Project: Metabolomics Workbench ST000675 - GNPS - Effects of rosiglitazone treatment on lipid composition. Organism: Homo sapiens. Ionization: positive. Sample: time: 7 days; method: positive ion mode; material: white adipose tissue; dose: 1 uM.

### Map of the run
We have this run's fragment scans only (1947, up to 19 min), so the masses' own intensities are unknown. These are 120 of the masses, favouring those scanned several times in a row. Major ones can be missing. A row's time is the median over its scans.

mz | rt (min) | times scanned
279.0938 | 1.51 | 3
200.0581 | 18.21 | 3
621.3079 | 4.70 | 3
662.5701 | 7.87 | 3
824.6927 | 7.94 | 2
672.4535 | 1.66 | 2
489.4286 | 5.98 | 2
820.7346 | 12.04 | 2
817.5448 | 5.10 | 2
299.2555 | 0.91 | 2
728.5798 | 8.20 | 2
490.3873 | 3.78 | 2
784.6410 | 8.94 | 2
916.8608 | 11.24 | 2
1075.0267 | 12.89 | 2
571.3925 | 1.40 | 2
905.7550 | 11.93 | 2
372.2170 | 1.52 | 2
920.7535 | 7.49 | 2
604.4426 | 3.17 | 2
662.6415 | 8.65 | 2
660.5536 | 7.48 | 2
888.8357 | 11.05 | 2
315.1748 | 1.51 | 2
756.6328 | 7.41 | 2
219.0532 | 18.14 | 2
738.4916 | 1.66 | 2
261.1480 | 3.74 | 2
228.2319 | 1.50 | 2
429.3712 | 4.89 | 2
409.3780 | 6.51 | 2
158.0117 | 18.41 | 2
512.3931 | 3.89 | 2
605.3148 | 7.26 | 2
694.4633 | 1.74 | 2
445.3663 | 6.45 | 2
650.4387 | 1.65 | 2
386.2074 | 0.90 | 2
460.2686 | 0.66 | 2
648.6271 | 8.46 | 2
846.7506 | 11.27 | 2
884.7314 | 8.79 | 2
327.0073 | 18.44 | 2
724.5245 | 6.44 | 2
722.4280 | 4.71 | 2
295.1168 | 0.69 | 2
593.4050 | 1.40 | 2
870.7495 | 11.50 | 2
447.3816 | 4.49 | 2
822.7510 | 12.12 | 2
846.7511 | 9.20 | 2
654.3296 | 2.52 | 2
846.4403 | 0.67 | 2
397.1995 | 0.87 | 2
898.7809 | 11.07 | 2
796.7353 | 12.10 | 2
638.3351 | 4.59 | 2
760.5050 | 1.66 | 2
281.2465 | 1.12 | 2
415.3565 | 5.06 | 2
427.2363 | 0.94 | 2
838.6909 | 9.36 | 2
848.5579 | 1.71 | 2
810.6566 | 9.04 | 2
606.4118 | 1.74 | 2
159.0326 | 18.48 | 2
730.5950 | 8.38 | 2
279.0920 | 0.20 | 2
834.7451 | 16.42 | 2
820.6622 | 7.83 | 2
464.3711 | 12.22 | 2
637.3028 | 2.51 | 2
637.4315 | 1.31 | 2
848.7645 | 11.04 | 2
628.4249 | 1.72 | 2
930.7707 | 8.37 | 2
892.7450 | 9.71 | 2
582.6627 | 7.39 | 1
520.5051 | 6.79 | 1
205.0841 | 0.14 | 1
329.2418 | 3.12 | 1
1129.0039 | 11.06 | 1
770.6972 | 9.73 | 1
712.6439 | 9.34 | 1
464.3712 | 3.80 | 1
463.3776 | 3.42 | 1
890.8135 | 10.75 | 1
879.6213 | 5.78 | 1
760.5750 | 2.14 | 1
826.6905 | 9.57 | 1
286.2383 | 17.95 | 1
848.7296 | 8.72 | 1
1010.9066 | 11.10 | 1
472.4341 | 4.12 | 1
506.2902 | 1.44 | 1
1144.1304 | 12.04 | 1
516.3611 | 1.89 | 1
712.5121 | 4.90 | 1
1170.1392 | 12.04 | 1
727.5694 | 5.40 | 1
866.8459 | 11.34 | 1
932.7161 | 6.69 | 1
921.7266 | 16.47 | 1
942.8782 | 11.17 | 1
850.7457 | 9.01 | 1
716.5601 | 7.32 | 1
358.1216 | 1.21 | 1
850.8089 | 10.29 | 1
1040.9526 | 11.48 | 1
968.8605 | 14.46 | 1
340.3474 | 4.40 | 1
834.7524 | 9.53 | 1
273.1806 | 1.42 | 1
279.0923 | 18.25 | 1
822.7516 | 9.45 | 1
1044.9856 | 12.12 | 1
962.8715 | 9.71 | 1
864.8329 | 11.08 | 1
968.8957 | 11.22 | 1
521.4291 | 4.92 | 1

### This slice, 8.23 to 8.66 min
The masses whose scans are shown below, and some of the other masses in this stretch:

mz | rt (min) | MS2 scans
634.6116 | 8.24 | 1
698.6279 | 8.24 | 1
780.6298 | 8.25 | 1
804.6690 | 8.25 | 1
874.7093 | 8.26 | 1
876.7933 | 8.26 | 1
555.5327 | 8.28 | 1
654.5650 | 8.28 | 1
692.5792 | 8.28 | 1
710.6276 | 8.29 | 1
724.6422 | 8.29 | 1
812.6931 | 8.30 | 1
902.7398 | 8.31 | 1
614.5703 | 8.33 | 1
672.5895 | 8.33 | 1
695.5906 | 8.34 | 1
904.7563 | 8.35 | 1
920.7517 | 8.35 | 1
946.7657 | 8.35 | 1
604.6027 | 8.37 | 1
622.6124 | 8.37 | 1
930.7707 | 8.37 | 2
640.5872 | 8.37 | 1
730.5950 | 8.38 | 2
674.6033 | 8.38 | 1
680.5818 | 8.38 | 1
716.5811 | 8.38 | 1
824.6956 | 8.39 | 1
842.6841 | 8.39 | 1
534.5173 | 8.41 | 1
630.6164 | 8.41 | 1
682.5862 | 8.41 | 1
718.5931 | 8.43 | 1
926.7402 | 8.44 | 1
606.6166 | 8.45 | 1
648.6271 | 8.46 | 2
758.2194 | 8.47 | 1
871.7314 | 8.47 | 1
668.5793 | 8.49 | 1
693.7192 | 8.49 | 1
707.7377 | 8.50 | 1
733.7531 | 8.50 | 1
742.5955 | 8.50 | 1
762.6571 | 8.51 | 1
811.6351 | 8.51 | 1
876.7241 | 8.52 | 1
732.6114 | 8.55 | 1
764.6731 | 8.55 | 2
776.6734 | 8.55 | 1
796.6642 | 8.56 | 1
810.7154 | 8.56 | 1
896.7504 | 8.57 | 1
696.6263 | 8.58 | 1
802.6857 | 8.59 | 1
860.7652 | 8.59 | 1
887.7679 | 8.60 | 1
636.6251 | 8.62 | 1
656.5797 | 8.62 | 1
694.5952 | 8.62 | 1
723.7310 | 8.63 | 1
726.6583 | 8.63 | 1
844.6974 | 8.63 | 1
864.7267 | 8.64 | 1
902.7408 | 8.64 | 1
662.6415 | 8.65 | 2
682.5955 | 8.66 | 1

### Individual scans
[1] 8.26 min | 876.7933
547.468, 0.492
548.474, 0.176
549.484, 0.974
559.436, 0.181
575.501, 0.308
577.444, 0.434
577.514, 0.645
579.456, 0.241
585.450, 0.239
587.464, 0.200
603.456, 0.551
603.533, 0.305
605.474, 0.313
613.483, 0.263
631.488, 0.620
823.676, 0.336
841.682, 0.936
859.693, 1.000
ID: triacylglycerol; TG 52:2; C55H102O6; [M+NH4]+.
Peak assignments:
  m/z 547.468 C35H63O4+
  m/z 575.501 C37H67O4+
  m/z 603.533 C39H71O4+

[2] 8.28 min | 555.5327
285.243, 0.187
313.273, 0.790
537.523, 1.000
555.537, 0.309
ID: The ion is C35H71O4+. (p = 1.00). Likely class: Glycerolipids.
Peak assignments:
  m/z 285.243 C17H33O3+
  m/z 313.273 C19H37O3+
  m/z 537.523 C35H69O3+ (loss of H2O)
  m/z 555.537 C35H71O4+ (precursor)

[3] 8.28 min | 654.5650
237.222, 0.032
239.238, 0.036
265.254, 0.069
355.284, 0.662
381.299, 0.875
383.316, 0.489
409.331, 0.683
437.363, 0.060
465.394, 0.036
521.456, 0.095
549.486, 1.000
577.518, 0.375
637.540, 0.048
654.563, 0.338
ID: Lipid: TG 36:1 (C39H72O6, [M+NH4]+).
Peak assignments:
  m/z 265.254 C18H33O+
  m/z 355.284 C21H39O4+
  m/z 381.299 C23H41O4+
  m/z 383.316 C23H43O4+
  m/z 409.331 C25H45O4+
  m/z 437.363 C27H49O4+
  m/z 521.456 C33H61O4+
  m/z 549.486 C35H65O4+
  m/z 577.518 C37H69O4+ (loss of C2H7NO2)
  m/z 637.540 C39H73O6+ (loss of NH3)
  m/z 654.563 C39H76NO6+ (precursor)

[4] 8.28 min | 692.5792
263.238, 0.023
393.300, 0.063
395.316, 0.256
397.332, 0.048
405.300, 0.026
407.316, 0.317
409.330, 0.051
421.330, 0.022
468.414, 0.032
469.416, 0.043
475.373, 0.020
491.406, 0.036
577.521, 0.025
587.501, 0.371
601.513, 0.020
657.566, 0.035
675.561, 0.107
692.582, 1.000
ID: triacylglycerol; TG 39:3; C42H74O6; [M+NH4]+.
Peak assignments:
  m/z 263.238 C18H31O+
  m/z 393.300 C24H41O4+
  m/z 395.316 C24H43O4+
  m/z 397.332 C24H45O4+
  m/z 405.300 C25H41O4+
  m/z 407.316 C25H43O4+
  m/z 409.330 C25H45O4+
  m/z 421.330 C26H45O4+
  m/z 491.406 C31H55O4+
  m/z 577.521 C37H69O4+
  m/z 587.501 C38H67O4+
  m/z 675.561 C42H75O6+ (loss of NH3)
  m/z 692.582 C42H78NO6+ (precursor)

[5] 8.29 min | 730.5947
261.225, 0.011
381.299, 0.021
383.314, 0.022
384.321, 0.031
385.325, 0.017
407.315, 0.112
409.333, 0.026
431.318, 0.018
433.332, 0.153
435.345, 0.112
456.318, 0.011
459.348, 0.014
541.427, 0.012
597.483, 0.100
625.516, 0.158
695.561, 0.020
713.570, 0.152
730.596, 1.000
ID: Lipid: TG 42:5 (C45H76O6, [M+NH4]+).
Peak assignments:
  m/z 381.299 C23H41O4+
  m/z 383.314 C23H43O4+
  m/z 407.315 C25H43O4+
  m/z 409.333 C25H45O4+
  m/z 431.318 C27H43O4+
  m/z 433.332 C27H45O4+
  m/z 435.345 C27H47O4+
  m/z 459.348 C29H47O4+
  m/z 541.427 C35H57O4+
  m/z 625.516 C41H69O4+
  m/z 695.561 C45H75O5+ (loss of H2O + NH3)
  m/z 713.570 C45H77O6+ (loss of NH3)
  m/z 730.596 C45H80NO6+ (precursor)

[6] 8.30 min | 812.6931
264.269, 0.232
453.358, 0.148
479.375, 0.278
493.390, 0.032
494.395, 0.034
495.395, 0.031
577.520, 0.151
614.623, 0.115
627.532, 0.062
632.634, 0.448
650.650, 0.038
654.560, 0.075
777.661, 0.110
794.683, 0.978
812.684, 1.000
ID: Precursor loses H2O to 794.683, H2O + NH3 to 777.661, C6H12O6 to 632.634. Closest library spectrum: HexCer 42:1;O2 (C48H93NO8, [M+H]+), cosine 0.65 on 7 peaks; too weak to name it.

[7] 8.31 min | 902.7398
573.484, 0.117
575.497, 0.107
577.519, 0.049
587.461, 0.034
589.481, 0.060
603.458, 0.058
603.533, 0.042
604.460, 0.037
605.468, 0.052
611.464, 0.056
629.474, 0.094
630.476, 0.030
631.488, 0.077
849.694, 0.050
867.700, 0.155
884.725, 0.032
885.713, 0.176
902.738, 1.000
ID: Best ion formula, uncertain: C55H100NO8+. (p = 0.89). Likely class: Glycerolipids.
Peak assignments:
  m/z 573.484 C37H65O4+
  m/z 577.519 C37H69O4+
  m/z 589.481 C37H65O5+
  m/z 603.533 C39H71O4+
  m/z 604.460 C36H62NO6+
  m/z 629.474 C39H65O6+
  m/z 849.694 C55H93O6+ (loss of 2 H2O + NH3)
  m/z 885.713 C55H97O8+ (loss of NH3)
  m/z 902.738 C55H100NO8+ (precursor)

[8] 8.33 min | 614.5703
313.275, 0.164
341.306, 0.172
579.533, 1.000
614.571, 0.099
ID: Ion C37H76NO5+, likely [M+NH4]+ of C37H72O5; structure open. (p = 0.89). Likely class: Glycerolipids.
Peak assignments:
  m/z 313.275 C19H37O3+
  m/z 341.306 C21H41O3+
  m/z 579.533 C37H71O4+ (loss of H2O + NH3)
  m/z 614.571 C37H76NO5+ (precursor)

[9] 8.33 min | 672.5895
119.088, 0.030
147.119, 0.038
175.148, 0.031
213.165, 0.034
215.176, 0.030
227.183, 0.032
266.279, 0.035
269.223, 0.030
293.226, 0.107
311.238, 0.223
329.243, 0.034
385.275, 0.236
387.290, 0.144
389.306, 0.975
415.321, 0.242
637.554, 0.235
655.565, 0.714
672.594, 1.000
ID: Best ion formula, uncertain: C43H78NO4+.
Peak assignments:
  m/z 293.226 C22H29+
  m/z 311.238 C22H31O+
  m/z 387.290 C25H39O3+
  m/z 389.306 C25H41O3+
  m/z 415.321 C27H43O3+
  m/z 637.554 C43H73O3+ (loss of H2O + NH3)
  m/z 655.565 C43H75O4+ (loss of NH3)
  m/z 672.594 C43H78NO4+ (precursor)

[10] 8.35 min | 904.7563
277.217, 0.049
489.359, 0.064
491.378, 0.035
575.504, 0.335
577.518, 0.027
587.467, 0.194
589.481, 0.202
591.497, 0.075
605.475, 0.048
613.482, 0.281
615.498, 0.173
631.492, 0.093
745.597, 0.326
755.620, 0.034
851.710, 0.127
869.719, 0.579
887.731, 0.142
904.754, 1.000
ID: Ion C55H102NO8+, likely [M+NH4]+ of C55H98O8; structure open. (p = 0.96). Likely class: Glycerolipids.
Peak assignments:
  m/z 277.217 C18H29O2+
  m/z 489.359 C30H49O5+
  m/z 575.504 C37H67O4+
  m/z 577.518 C37H69O4+
  m/z 587.467 C37H63O5+
  m/z 589.481 C37H65O5+
  m/z 591.497 C37H67O5+
  m/z 605.475 C37H65O6+
  m/z 615.498 C39H67O5+
  m/z 631.492 C39H67O6+
  m/z 745.597 C46H81O7+
  m/z 851.710 C55H95O6+ (loss of 2 H2O + NH3)
  m/z 869.719 C55H97O7+ (loss of H2O + NH3)
  m/z 887.731 C55H99O8+ (loss of NH3)
  m/z 904.754 C55H102NO8+ (precursor)

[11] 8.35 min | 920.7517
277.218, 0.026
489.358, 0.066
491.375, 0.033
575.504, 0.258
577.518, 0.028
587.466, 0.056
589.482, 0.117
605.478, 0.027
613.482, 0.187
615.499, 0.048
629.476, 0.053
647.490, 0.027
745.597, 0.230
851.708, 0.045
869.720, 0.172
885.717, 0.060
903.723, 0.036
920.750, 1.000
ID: Best ion formula, uncertain: C55H102NO9+.
Peak assignments:
  m/z 277.218 C18H29O2+
  m/z 489.358 C30H49O5+
  m/z 491.375 C30H51O5+
  m/z 575.504 C37H67O4+
  m/z 577.518 C37H69O4+
  m/z 587.466 C37H63O5+
  m/z 589.482 C37H65O5+
  m/z 605.478 C37H65O6+
  m/z 615.499 C39H67O5+
  m/z 647.490 C39H67O7+
  m/z 745.597 C46H81O7+
  m/z 885.717 C55H97O8+ (loss of H2O + NH3)
  m/z 903.723 C55H99O9+ (loss of NH3)
  m/z 920.750 C55H102NO9+ (precursor)

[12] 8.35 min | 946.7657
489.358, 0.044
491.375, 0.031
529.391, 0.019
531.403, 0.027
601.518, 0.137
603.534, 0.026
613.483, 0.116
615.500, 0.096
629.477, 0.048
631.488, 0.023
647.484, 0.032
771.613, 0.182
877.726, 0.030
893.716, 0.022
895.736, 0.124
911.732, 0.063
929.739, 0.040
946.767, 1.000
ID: Best ion formula, uncertain: C57H104NO9+.
Peak assignments:
  m/z 489.358 C30H49O5+
  m/z 491.375 C30H51O5+
  m/z 529.391 C33H53O5+
  m/z 531.403 C33H55O5+
  m/z 601.518 C39H69O4+
  m/z 603.534 C39H71O4+
  m/z 613.483 C39H65O5+
  m/z 615.500 C39H67O5+
  m/z 629.477 C39H65O6+
  m/z 647.484 C39H67O7+
  m/z 771.613 C48H83O7+
  m/z 911.732 C57H99O8+ (loss of H2O + NH3)
  m/z 929.739 C57H101O9+ (loss of NH3)
  m/z 946.767 C57H104NO9+ (precursor)

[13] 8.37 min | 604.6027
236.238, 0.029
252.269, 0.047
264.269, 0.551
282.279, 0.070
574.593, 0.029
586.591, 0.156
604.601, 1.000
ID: The ion is C40H78NO2+. (p = 1.00). Likely class: Sphingolipids.
Peak assignments:
  m/z 236.238 C16H30N+
  m/z 252.269 C17H34N+
  m/z 264.269 C18H34N+
  m/z 282.279 C18H36NO+
  m/z 574.593 C39H76NO+ (loss of CH2O)
  m/z 586.591 C40H76NO+ (loss of H2O)
  m/z 604.601 C40H78NO2+ (precursor)

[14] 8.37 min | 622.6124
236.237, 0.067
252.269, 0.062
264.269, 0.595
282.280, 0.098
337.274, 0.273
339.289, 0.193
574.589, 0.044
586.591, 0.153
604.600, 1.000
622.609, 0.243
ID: The fragments point to ceramide: Cer 18:1;O2/22:0, C40H79NO3, [M+H]+.
Peak assignments:
  m/z 236.237 C16H30N+
  m/z 252.269 C17H34N+
  m/z 264.269 C18H34N+
  m/z 282.280 C18H36NO+
  m/z 337.274 C21H37O3+
  m/z 339.289 C21H39O3+
  m/z 574.589 C39H76NO+ (loss of CH4O2)
  m/z 586.591 C40H76NO+ (loss of 2 H2O)
  m/z 604.600 C40H78NO2+ (loss of H2O)
  m/z 622.609 C40H80NO3+ (precursor)

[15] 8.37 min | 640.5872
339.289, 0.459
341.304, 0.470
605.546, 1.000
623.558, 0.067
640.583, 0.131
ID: Lipid: DG 18:0_18:1 (C39H74O5, [M+NH4]+).
Peak assignments:
  m/z 339.289 C21H39O3+
  m/z 341.304 C21H41O3+
  m/z 623.558 C39H75O5+ (loss of NH3)
  m/z 640.583 C39H78NO5+ (precursor)

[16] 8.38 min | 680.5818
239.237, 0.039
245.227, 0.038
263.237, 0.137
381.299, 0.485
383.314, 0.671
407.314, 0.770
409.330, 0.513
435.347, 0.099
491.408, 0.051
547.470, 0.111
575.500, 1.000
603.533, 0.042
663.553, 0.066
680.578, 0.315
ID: triacylglycerol; TG 38:2; C41H74O6; [M+NH4]+.
Peak assignments:
  m/z 263.237 C18H31O+
  m/z 381.299 C23H41O4+
  m/z 383.314 C23H43O4+
  m/z 407.314 C25H43O4+
  m/z 409.330 C25H45O4+
  m/z 435.347 C27H47O4+
  m/z 491.408 C31H55O4+
  m/z 547.470 C35H63O4+
  m/z 575.500 C37H67O4+
  m/z 603.533 C39H71O4+ (loss of C2H7NO2)
  m/z 663.553 C41H75O6+ (loss of NH3)
  m/z 680.578 C41H78NO6+ (precursor)

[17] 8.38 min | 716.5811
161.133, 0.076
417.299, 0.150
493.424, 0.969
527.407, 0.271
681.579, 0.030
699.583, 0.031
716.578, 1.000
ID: Best ion formula, uncertain: C44H78NO6+.
Peak assignments:
  m/z 161.133 C12H17+
  m/z 417.299 C26H41O4+
  m/z 493.424 C31H57O4+
  m/z 527.407 C34H55O4+
  m/z 716.578 C44H78NO6+ (precursor)

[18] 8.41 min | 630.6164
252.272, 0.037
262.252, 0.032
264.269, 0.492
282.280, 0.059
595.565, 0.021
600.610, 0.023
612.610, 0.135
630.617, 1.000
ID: The ion is C42H80NO2+. (p = 1.00). Likely class: Sphingolipids.
Peak assignments:
  m/z 262.252 C18H32N+
  m/z 264.269 C18H34N+
  m/z 282.280 C18H36NO+
  m/z 600.610 C41H78NO+ (loss of CH2O)
  m/z 612.610 C42H78NO+ (loss of H2O)
  m/z 630.617 C42H80NO2+ (precursor)

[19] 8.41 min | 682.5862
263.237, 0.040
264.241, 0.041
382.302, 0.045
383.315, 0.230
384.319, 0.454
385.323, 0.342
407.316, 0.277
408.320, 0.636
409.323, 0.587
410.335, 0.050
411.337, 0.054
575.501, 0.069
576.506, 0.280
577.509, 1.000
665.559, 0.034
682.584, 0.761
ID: Best ion formula, uncertain: C41H78NO6+. The selected precursor is its M+2 isotope peak.

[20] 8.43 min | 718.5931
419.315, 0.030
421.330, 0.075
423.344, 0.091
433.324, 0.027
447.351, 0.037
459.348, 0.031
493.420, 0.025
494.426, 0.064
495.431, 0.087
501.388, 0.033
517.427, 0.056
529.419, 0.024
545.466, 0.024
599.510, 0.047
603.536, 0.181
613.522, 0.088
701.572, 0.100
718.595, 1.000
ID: Formula only (level 4): ion C44H80NO6+; adduct uncertain.
Peak assignments:
  m/z 419.315 C26H43O4+
  m/z 421.330 C26H45O4+
  m/z 423.344 C26H47O4+
  m/z 447.351 C28H47O4+
  m/z 459.348 C29H47O4+
  m/z 517.427 C33H57O4+
  m/z 603.536 C39H71O4+
  m/z 613.522 C40H69O4+
  m/z 701.572 C44H77O6+ (loss of NH3)
  m/z 718.595 C44H80NO6+ (precursor)

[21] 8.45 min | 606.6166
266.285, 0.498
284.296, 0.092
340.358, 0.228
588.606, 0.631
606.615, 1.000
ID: The ion is C40H80NO2+. (p = 1.00). Likely class: Sphingolipids.
Peak assignments:
  m/z 266.285 C18H36N+
  m/z 284.296 C18H38NO+
  m/z 340.358 C22H46NO+
  m/z 588.606 C40H78NO+ (loss of H2O)
  m/z 606.615 C40H80NO2+ (precursor)

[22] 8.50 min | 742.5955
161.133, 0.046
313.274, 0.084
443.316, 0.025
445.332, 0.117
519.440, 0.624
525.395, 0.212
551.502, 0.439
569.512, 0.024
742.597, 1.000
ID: Ranked ion formulas (unconfirmed): C46H80NO6+, score 0.71. Assuming C46H80NO6+: peaks explained: 551.502 C35H67O4+, 525.395 C34H53O4+, 519.440 C33H59O4+, 445.332 C28H45O4+, 313.274 C19H37O3+, 161.133 C12H17+.

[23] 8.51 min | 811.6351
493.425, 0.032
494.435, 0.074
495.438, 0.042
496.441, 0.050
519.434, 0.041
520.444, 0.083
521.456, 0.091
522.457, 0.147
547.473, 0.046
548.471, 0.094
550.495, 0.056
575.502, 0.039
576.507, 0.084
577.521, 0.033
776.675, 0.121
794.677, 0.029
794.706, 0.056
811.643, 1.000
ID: Best ion formula, uncertain: C49H88NaO7+. This ion alone may not settle the call. (p = 0.73)

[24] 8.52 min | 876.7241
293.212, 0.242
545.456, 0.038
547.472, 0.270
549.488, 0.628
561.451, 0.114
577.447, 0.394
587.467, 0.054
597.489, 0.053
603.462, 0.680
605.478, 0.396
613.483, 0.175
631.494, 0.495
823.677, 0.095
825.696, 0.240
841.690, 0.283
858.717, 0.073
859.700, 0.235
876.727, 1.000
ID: Best ion formula, uncertain: C53H98NO8+.
Peak assignments:
  m/z 293.212 C18H29O3+
  m/z 545.456 C35H61O4+
  m/z 547.472 C35H63O4+
  m/z 549.488 C35H65O4+
  m/z 561.451 C35H61O5+
  m/z 577.447 C35H61O6+
  m/z 587.467 C37H63O5+
  m/z 603.462 C37H63O6+
  m/z 605.478 C37H65O6+
  m/z 631.494 C39H67O6+
  m/z 823.677 C53H91O6+ (loss of 2 H2O + NH3)
  m/z 841.690 C53H93O7+ (loss of H2O + NH3)
  m/z 858.717 C53H96NO7+ (loss of H2O)
  m/z 859.700 C53H95O8+ (loss of NH3)
  m/z 876.727 C53H98NO8+ (precursor)

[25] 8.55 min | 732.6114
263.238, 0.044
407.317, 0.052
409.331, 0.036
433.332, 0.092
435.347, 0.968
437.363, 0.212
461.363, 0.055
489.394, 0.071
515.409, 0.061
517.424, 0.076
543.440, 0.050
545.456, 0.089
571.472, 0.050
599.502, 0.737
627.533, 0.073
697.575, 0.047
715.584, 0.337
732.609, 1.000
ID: Lipid: TG 42:4 (C45H78O6, [M+NH4]+). Sum composition; the individual chains are not resolved.
Peak assignments:
  m/z 263.238 C18H31O+
  m/z 407.317 C25H43O4+
  m/z 433.332 C27H45O4+
  m/z 435.347 C27H47O4+
  m/z 437.363 C27H49O4+
  m/z 461.363 C29H49O4+
  m/z 489.394 C31H53O4+
  m/z 515.409 C33H55O4+
  m/z 517.424 C33H57O4+
  m/z 543.440 C35H59O4+
  m/z 545.456 C35H61O4+
  m/z 571.472 C37H63O4+
  m/z 599.502 C39H67O4+
  m/z 627.533 C41H71O4+
  m/z 697.575 C45H77O5+ (loss of H2O + NH3)
  m/z 715.584 C45H79O6+ (loss of NH3)
  m/z 732.609 C45H82NO6+ (precursor)

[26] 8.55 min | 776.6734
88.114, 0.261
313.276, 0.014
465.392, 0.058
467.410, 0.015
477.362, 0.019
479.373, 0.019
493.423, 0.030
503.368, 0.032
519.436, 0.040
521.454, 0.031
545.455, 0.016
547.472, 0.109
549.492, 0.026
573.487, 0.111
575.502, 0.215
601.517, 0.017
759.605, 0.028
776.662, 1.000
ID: The ion is C48H90NO6+. (p = 0.95). Likely class: Glycerolipids.
Peak assignments:
  m/z 313.276 C19H37O3+
  m/z 465.392 C29H53O4+
  m/z 467.410 C29H55O4+
  m/z 477.362 C29H49O5+
  m/z 479.373 C29H51O5+
  m/z 493.423 C31H57O4+
  m/z 521.454 C33H61O4+
  m/z 545.455 C35H61O4+
  m/z 547.472 C35H63O4+
  m/z 549.492 C35H65O4+
  m/z 573.487 C37H65O4+
  m/z 575.502 C37H67O4+
  m/z 601.517 C39H69O4+

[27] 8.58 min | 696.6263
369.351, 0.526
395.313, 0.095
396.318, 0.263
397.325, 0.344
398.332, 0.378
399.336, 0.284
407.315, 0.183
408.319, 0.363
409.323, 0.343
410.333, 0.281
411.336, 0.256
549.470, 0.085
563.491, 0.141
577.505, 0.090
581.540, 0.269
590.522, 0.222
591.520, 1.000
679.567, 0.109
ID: Best ion formula, uncertain: C44H83NNaO3+. This ion alone may not settle the call.

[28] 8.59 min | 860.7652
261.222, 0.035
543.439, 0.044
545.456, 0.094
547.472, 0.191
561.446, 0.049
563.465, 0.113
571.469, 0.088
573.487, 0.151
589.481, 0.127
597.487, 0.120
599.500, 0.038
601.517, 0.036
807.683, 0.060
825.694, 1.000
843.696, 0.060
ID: The ion is C54H102NO6+.

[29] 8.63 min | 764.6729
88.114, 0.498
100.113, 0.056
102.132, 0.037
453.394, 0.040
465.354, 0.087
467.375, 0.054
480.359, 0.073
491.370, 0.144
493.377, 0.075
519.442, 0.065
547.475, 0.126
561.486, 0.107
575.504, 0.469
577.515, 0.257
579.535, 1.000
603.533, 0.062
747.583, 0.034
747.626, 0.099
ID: Ion C47H90NO6+, likely [M+NH4]+ of C47H86O6; structure open. (p = 0.80).
Peak assignments:
  m/z 453.394 C28H53O4+
  m/z 467.375 C28H51O5+
  m/z 519.442 C33H59O4+
  m/z 547.475 C35H63O4+
  m/z 561.486 C36H65O4+
  m/z 575.504 C37H67O4+
  m/z 579.535 C37H71O4+
  m/z 603.533 C39H71O4+

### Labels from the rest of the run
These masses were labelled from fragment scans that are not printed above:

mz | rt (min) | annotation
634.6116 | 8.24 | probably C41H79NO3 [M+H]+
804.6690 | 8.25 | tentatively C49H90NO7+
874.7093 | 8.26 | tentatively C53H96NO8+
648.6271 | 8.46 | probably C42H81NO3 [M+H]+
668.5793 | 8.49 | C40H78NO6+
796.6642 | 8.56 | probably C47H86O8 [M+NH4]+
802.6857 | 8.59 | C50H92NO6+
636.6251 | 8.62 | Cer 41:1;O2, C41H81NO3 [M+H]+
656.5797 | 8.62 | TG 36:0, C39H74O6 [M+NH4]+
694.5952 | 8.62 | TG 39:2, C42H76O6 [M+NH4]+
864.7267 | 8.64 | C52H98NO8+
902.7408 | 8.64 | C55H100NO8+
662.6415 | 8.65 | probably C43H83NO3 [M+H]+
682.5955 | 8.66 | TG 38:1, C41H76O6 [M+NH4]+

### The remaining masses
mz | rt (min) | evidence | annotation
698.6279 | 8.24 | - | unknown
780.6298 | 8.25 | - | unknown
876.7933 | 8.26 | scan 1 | TG 52:2, C55H102O6 [M+NH4]+
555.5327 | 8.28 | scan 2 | C35H71O4+
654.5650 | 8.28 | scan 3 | TG 36:1, C39H72O6 [M+NH4]+
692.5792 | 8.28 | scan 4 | TG 39:3, C42H74O6 [M+NH4]+
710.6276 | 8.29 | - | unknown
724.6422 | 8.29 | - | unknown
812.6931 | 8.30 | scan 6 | unknown
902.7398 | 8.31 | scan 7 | tentatively C55H100NO8+
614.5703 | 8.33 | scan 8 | probably C37H72O5 [M+NH4]+
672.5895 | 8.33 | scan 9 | tentatively C43H78NO4+
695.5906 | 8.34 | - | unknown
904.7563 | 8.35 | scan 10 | probably C55H98O8 [M+NH4]+
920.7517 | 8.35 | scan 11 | tentatively C55H102NO9+
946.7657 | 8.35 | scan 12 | tentatively C57H104NO9+
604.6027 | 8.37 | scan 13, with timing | probably [M+H-H2O]+ of the molecule that gives 622.6124 (Cer 18:1;O2/22:0)
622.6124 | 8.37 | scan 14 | Cer 18:1;O2/22:0, C40H79NO3 [M+H]+
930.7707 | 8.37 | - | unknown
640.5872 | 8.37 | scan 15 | DG 18:0_18:1, C39H74O5 [M+NH4]+
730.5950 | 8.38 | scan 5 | TG 42:5, C45H76O6 [M+NH4]+
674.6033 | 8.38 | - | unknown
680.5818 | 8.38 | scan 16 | TG 38:2, C41H74O6 [M+NH4]+
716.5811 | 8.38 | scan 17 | tentatively C44H78NO6+
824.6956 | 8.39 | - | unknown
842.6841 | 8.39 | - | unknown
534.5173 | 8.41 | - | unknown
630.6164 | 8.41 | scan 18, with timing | probably [M+H-H2O]+ of the molecule that gives 648.6271 (C42H81NO3)
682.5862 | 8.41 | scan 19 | perhaps an isotope peak of C41H78NO6+
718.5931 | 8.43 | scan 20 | C44H80NO6+
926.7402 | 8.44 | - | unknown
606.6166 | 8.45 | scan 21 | C40H80NO2+
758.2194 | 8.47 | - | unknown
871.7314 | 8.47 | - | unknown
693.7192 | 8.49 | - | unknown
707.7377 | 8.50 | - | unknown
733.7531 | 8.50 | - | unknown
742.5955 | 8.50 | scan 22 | unknown
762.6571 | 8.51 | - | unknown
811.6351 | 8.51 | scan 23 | tentatively C49H88NaO7+
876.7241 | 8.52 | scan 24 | tentatively C53H98NO8+
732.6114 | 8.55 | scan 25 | TG 42:4, C45H78O6 [M+NH4]+
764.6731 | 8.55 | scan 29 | probably C47H86O6 [M+NH4]+
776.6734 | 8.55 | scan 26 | C48H90NO6+
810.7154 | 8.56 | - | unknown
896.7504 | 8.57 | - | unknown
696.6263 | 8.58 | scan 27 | tentatively C44H83NNaO3+
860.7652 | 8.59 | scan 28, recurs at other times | probably C54H102NO6+ (perhaps background, or a peak's tail)
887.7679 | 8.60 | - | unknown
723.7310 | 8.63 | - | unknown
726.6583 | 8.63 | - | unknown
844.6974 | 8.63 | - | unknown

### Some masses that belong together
- At 8.37 min, 2 masses probably come from one molecule, Cer 18:1;O2/22:0 (C40H79NO3): 622.6124 [M+H]+ and 604.6027 [M+H-H2O]+.
- At 8.46 min, 2 masses probably come from one molecule, C42H81NO3: 648.6271 [M+H]+ and 630.6164 [M+H-H2O]+.